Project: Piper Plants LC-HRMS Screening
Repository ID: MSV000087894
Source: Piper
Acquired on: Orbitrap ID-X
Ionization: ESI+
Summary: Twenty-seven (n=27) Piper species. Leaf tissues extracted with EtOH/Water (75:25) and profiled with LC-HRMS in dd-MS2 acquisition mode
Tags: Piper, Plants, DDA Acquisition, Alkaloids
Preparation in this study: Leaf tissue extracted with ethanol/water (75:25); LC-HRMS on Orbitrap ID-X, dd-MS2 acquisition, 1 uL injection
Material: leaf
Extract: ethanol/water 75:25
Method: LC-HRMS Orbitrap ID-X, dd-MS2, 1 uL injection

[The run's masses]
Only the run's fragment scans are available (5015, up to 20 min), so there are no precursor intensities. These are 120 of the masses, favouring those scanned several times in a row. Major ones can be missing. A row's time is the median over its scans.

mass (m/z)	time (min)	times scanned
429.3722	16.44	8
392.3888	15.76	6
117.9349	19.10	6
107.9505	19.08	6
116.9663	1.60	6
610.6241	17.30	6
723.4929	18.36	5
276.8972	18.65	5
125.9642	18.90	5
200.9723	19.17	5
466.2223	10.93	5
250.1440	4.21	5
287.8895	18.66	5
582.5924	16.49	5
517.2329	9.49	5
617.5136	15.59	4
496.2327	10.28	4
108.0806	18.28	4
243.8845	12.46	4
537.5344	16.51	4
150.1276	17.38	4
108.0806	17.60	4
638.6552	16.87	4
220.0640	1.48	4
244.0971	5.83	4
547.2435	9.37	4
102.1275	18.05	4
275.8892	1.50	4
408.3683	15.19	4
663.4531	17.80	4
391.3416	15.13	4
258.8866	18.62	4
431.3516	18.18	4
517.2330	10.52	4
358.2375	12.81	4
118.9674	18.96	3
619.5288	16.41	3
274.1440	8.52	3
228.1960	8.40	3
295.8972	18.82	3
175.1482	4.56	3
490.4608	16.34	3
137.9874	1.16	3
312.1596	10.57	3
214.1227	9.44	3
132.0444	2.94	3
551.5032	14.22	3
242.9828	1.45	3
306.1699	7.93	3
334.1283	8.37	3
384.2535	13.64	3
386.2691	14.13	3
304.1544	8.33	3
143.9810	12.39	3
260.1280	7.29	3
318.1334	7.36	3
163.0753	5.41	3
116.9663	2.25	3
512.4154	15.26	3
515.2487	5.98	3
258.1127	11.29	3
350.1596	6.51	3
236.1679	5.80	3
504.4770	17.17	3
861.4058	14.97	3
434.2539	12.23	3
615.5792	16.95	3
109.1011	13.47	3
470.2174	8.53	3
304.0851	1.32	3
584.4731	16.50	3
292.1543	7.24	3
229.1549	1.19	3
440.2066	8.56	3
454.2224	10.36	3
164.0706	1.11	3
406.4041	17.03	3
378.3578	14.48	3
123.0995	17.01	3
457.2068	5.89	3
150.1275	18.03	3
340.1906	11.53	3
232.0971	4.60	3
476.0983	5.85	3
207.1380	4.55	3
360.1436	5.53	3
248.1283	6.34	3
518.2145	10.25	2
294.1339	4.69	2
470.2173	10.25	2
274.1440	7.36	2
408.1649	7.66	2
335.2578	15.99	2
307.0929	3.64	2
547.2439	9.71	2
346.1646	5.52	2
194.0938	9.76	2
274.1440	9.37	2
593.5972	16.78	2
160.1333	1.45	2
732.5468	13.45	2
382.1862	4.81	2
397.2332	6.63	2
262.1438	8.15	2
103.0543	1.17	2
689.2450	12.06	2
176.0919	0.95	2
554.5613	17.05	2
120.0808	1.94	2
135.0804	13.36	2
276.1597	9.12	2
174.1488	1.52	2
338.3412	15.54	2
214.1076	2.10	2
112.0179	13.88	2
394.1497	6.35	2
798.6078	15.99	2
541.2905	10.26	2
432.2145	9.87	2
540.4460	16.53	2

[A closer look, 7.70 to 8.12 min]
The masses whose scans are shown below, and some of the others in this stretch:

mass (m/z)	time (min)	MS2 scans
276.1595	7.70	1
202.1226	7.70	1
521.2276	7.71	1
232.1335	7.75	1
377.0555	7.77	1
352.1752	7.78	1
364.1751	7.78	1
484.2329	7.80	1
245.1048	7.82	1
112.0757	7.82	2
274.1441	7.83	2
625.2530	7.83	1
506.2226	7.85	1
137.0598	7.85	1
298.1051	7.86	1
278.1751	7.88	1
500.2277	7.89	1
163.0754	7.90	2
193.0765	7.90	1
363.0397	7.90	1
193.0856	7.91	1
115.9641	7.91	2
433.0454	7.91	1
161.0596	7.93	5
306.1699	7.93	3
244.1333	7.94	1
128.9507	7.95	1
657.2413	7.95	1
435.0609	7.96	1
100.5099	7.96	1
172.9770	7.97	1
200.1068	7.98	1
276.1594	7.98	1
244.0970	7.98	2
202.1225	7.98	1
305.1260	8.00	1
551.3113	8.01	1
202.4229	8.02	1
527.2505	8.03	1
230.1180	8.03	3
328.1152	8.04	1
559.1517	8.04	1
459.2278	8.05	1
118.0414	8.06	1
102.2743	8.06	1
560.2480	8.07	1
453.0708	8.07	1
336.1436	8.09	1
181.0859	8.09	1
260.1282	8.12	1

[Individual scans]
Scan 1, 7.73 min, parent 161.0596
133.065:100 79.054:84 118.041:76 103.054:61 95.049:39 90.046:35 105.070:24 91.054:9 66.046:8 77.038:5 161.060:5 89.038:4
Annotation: Composition C10H9O2+; not identified further. Possibly formed in the source.
Fragment ions: m/z 161.060 C10H9O2+ precursor | m/z 133.065 C9H9O+ | m/z 118.041 C8H6O+• | m/z 105.070 C8H9+ | m/z 103.054 C8H7+ | m/z 95.049 C6H7O+ | m/z 91.054 C7H7+ | m/z 90.046 C7H6+• | m/z 89.038 C7H5+ | m/z 79.054 C6H7+ | m/z 77.038 C6H5+

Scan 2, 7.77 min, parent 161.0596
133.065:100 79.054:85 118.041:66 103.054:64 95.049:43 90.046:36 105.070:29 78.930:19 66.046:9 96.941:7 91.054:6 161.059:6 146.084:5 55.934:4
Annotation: Composition C10H9O2+; not identified further. Likely class: Cinnamic acids and derivatives. Possibly formed in the source.
Fragment ions: m/z 161.059 C10H9O2+ precursor | m/z 133.065 C9H9O+ | m/z 118.041 C8H6O+• | m/z 105.070 C8H9+ | m/z 103.054 C8H7+ | m/z 95.049 C6H7O+ | m/z 91.054 C7H7+ | m/z 90.046 C7H6+• | m/z 79.054 C6H7+

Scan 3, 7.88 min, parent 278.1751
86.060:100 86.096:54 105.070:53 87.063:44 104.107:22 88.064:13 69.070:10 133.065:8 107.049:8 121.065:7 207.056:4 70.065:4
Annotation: Composition C16H24NO3+; not identified further.
Fragment ions: m/z 133.065 C9H9O+ | m/z 121.065 C8H9O+ | m/z 107.049 C7H7O+ | m/z 105.070 C8H9+ | m/z 104.107 C5H14NO+ | m/z 86.096 C5H12N+ | m/z 86.060 C4H8NO+ | m/z 70.065 C4H8N+ | m/z 69.070 C5H9+

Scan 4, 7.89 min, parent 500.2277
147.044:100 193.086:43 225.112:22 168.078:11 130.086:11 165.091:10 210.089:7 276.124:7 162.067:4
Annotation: Low-mass fragments fit 165.091 C10H13O2+, 130.086 C6H12NO2+.

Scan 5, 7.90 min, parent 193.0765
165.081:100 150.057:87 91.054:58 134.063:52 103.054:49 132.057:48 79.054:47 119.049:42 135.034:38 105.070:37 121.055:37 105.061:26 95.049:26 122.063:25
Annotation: Best ion formula, uncertain: C11H11O3+. What was isolated is the M+2 isotope of that ion.

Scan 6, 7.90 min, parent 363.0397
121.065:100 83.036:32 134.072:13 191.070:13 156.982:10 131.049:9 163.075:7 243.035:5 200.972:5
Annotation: Tentative formulas, best first: C14H11N4O6S+, score 0.55. Top candidate: [M+H]+ of C14H10N4O6S. Under C14H11N4O6S+: assigned ions: 191.070 C11H11O3+, 131.049 C9H7O+.

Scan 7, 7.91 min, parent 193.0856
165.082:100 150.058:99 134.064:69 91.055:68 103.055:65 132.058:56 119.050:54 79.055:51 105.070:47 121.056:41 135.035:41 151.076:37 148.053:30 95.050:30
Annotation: Best ion formula, uncertain: C11H13O3+. Some main peaks are unassigned, so the spectrum may be mixed.

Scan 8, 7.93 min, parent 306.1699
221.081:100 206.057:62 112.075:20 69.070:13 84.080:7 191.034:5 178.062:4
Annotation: [M+H]+ of C17H23NO4; best candidate, uncertain: 1-piperidin-1-yl-3-(3,4,5-trimethoxyphenyl)prop-2-en-1-one, COc1cc(C=CC(=O)N2CCCCC2)cc(OC)c1OC. Likely class: Cinnamic acids and derivatives.
Possible structures for C17H23NO4 [M+H]+ (probability): 1-piperidin-1-yl-3-(3,4,5-trimethoxyphenyl)prop-2-en-1-one, COc1cc(C=CC(=O)N2CCCCC2)cc(OC)c1OC, p=0.66 | none of these, p=0.34
Fragment ions: m/z 221.081 C12H13O4+ | m/z 206.057 C11H10O4+• | m/z 191.034 C10H7O4+ | m/z 112.075 C6H10NO+ | m/z 84.080 C5H10N+ | m/z 69.070 C5H9+

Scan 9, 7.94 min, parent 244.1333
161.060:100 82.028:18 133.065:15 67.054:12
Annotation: C15H18NO2+; most likely C15H17NO2 as [M+H]+. No structure assigned. Likely class: Cinnamic acids and derivatives.
Possible structures for C15H17NO2 [M+H]+ (probability): N-ethyl-3-(4-methoxyphenyl)-N-prop-2-ynylprop-2-enamide, C#CCN(CC)C(=O)C=Cc1ccc(OC)cc1, p=0.18 | COc1ccc(C=CC(=O)N2C=CCCC2)cc1 (in silico), p=0.04 | none of these, p=0.78
Fragment ions: m/z 161.060 C10H9O2+ | m/z 133.065 C9H9O+ | m/z 82.028 C4H4NO+ | m/z 67.054 C5H7+

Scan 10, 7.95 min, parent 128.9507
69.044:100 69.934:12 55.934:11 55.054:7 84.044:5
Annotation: Best ion formula, uncertain: C2H3Cl2O2+. This spectrum alone may not be enough to confirm it. Some main peaks are unassigned, so the spectrum may be mixed.

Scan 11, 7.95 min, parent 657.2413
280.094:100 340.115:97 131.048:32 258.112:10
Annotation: Tentative formulas, best first: C34H38N2NaO10+, score 0.20.

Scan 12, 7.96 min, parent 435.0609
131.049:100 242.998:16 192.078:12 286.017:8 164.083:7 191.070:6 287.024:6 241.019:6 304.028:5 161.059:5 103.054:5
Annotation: Tentative formulas, best first: C17H15N4O8S+, score 0.18.

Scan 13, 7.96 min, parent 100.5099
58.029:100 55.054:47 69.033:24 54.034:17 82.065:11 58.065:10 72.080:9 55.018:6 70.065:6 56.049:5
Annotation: No confident match or formula.

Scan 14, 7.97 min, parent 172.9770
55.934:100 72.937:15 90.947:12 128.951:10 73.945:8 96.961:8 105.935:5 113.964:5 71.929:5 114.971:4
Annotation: Reads as inorganic or metal-containing ion.

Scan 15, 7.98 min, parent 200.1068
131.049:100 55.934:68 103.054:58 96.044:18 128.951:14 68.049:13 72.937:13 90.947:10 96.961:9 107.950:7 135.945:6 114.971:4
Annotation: C13H14NO+; most likely C13H13NO as [M+H]+. No structure assigned. Likely class: Cinnamic acids and derivatives.
Fragment ions: m/z 131.049 C9H7O+ | m/z 103.054 C8H7+ | m/z 96.044 C5H6NO+ | m/z 68.049 C4H6N+

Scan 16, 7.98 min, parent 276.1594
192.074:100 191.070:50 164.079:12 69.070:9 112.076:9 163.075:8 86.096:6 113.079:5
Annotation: Best ion formula, uncertain: C16H22NO3+. Some main peaks are unassigned, so the spectrum may be mixed.

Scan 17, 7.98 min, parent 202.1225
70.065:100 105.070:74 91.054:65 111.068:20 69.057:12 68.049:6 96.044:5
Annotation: C13H16NO+; most likely C13H15NO as [M+H]+. No structure assigned.
Possible structures for C13H15NO [M+H]+ (probability): O=C(CCc1ccccc1)N1C=CCC1 (in silico), p=0.13 | none of these, p=0.87
Fragment ions: m/z 105.070 C8H9+ | m/z 96.044 C5H6NO+ | m/z 91.054 C7H7+ | m/z 70.065 C4H8N+ | m/z 68.049 C4H6N+

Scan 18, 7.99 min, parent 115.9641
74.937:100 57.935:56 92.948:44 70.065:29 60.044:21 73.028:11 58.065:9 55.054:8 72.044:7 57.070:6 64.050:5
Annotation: Likely nickel adduct ion: NiC2H4NO+.

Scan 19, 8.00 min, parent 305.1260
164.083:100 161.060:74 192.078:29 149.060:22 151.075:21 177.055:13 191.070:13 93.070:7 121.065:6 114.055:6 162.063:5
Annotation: Tentative formulas, best first: C12H22N2O5P+, score 0.70. Top candidate: [M+H]+ of C12H21N2O5P. Under C12H22N2O5P+: assigned ions: 192.078 C7H15NO3P+, 161.060 C10H9O2+, 151.075 C9H11O2+, 149.060 C9H9O2+, 121.065 C8H9O+, 114.055 C5H8NO2+, 93.070 C7H9+.

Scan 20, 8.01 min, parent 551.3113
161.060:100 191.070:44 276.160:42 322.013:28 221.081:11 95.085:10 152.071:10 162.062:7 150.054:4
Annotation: C32H43N2O6+; most likely C16H21NO3 as [2M+H]+. No structure assigned. Another ion of the same compound would help confirm this.
Fragment ions: m/z 221.081 C12H13O4+ | m/z 191.070 C11H11O3+ | m/z 161.060 C10H9O2+ | m/z 152.071 C8H10NO2+ | m/z 150.054 C8H8NO2+ | m/z 95.085 C7H11+

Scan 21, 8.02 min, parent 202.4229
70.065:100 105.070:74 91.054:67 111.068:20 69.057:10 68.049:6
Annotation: Unassigned.

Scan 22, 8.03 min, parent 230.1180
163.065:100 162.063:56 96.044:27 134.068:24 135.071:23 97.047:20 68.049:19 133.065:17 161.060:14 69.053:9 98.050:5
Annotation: Composition C14H16NO2+; not identified further. A better scan would help confirm this. Some main peaks are unassigned, so the spectrum may be mixed.

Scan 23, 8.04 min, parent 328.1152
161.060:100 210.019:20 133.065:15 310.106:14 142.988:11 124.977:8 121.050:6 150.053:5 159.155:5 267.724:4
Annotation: C16H19NNaO5+; most likely C16H19NO5 as [M+Na]+. No structure assigned. Another ion of the same compound would help confirm this.
Fragment ions: m/z 310.106 C16H17NNaO4+ | m/z 161.060 C10H9O2+ | m/z 150.053 C6H9NNaO2+ | m/z 133.065 C9H9O+ | m/z 121.050 C4H9O4+

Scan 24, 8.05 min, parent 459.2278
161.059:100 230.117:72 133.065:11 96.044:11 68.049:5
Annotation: Composition C28H31N2O4+; not identified further.
Fragment ions: m/z 230.117 C14H16NO2+ | m/z 161.059 C10H9O2+ | m/z 133.065 C9H9O+ | m/z 96.044 C5H6NO+ | m/z 68.049 C4H6N+

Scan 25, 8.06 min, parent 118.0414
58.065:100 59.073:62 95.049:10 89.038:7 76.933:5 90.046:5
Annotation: Low-mass fragments fit 89.038 C7H5+, 58.065 C3H8N+.

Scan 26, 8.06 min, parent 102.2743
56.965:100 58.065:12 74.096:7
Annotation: Unknown.

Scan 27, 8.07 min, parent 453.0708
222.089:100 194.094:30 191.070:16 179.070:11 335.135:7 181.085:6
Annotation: Tentative formulas, best first: C17H17N4O9S+, score 0.22.

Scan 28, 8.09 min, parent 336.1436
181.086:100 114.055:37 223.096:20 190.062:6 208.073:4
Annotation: C17H22NO6+; most likely C17H21NO6 as [M+H]+. No structure assigned.
Possible structures for C17H21NO6 [M+H]+ (probability): COc1cc(CCC(=O)N2CCC3OC3C2=O)cc(OC)c1OC, p=0.20 | none of these, p=0.80
Fragment ions: m/z 223.096 C12H15O4+ | m/z 181.086 C10H13O3+ | m/z 114.055 C5H8NO2+

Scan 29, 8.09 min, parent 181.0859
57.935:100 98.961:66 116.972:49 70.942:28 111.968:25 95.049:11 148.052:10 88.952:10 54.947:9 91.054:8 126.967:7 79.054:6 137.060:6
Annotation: Composition C10H13O3+; not identified further. A better scan would help confirm this. Some main peaks are unassigned, so the spectrum may be mixed.

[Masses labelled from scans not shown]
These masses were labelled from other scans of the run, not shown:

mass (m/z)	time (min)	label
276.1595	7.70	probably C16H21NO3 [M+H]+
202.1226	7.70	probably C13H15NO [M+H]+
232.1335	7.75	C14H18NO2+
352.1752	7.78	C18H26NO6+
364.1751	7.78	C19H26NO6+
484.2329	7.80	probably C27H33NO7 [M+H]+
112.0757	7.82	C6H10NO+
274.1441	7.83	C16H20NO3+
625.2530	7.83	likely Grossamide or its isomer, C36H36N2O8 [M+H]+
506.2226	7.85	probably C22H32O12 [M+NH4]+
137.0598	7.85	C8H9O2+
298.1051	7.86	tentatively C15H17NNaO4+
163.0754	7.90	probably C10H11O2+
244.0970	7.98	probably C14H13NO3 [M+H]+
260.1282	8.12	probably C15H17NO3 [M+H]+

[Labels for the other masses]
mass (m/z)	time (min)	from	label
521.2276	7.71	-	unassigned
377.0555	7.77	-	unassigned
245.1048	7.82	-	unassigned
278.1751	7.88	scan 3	C16H24NO3+
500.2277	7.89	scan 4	unassigned
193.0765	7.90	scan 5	perhaps an isotope peak of C11H11O3+
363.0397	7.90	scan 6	unassigned
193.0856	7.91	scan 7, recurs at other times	tentatively C11H13O3+ (the spectrum may be mixed) (perhaps background, or a peak's tail)
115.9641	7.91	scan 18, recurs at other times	probably a nickel adduct ion (perhaps background, or a peak's tail)
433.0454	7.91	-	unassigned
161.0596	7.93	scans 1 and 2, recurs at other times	C10H9O2+ (perhaps background, or a peak's tail)
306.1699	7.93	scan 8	tentatively 1-piperidin-1-yl-3-(3,4,5-trimethoxyphenyl)prop-2-en-1-one, C17H23NO4 [M+H]+
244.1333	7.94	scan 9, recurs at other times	probably C15H17NO2 [M+H]+ (perhaps background, or a peak's tail)
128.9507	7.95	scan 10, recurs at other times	tentatively C2H3Cl2O2+ (the spectrum may be mixed) (perhaps background, or a peak's tail)
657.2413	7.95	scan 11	unassigned
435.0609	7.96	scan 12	unassigned
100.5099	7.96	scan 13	unassigned
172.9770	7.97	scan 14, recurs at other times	probably an inorganic or metal-containing ion (perhaps background, or a peak's tail)
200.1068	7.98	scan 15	probably C13H13NO [M+H]+
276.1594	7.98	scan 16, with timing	probably [M+H]+ of the molecule that gives 551.3113 (C16H21NO3)
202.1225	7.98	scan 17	probably C13H15NO [M+H]+
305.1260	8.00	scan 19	unassigned
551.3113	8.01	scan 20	probably C16H21NO3 [2M+H]+
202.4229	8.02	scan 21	unassigned
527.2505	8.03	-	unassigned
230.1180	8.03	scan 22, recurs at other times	probably C14H16NO2+ (the spectrum may be mixed) (perhaps background, or a peak's tail)
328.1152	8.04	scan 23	probably C16H19NO5 [M+Na]+
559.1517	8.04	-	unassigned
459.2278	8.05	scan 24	C28H31N2O4+
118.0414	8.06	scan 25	unassigned
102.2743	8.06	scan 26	unassigned
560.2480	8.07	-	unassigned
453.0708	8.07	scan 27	unassigned
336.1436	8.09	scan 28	probably C17H21NO6 [M+H]+
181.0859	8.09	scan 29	probably C10H13O3+ (the spectrum may be mixed)

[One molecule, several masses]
- At 8.01 min, 2 masses probably come from one molecule, C16H21NO3: 551.3113 [2M+H]+ and 276.1594 [M+H]+.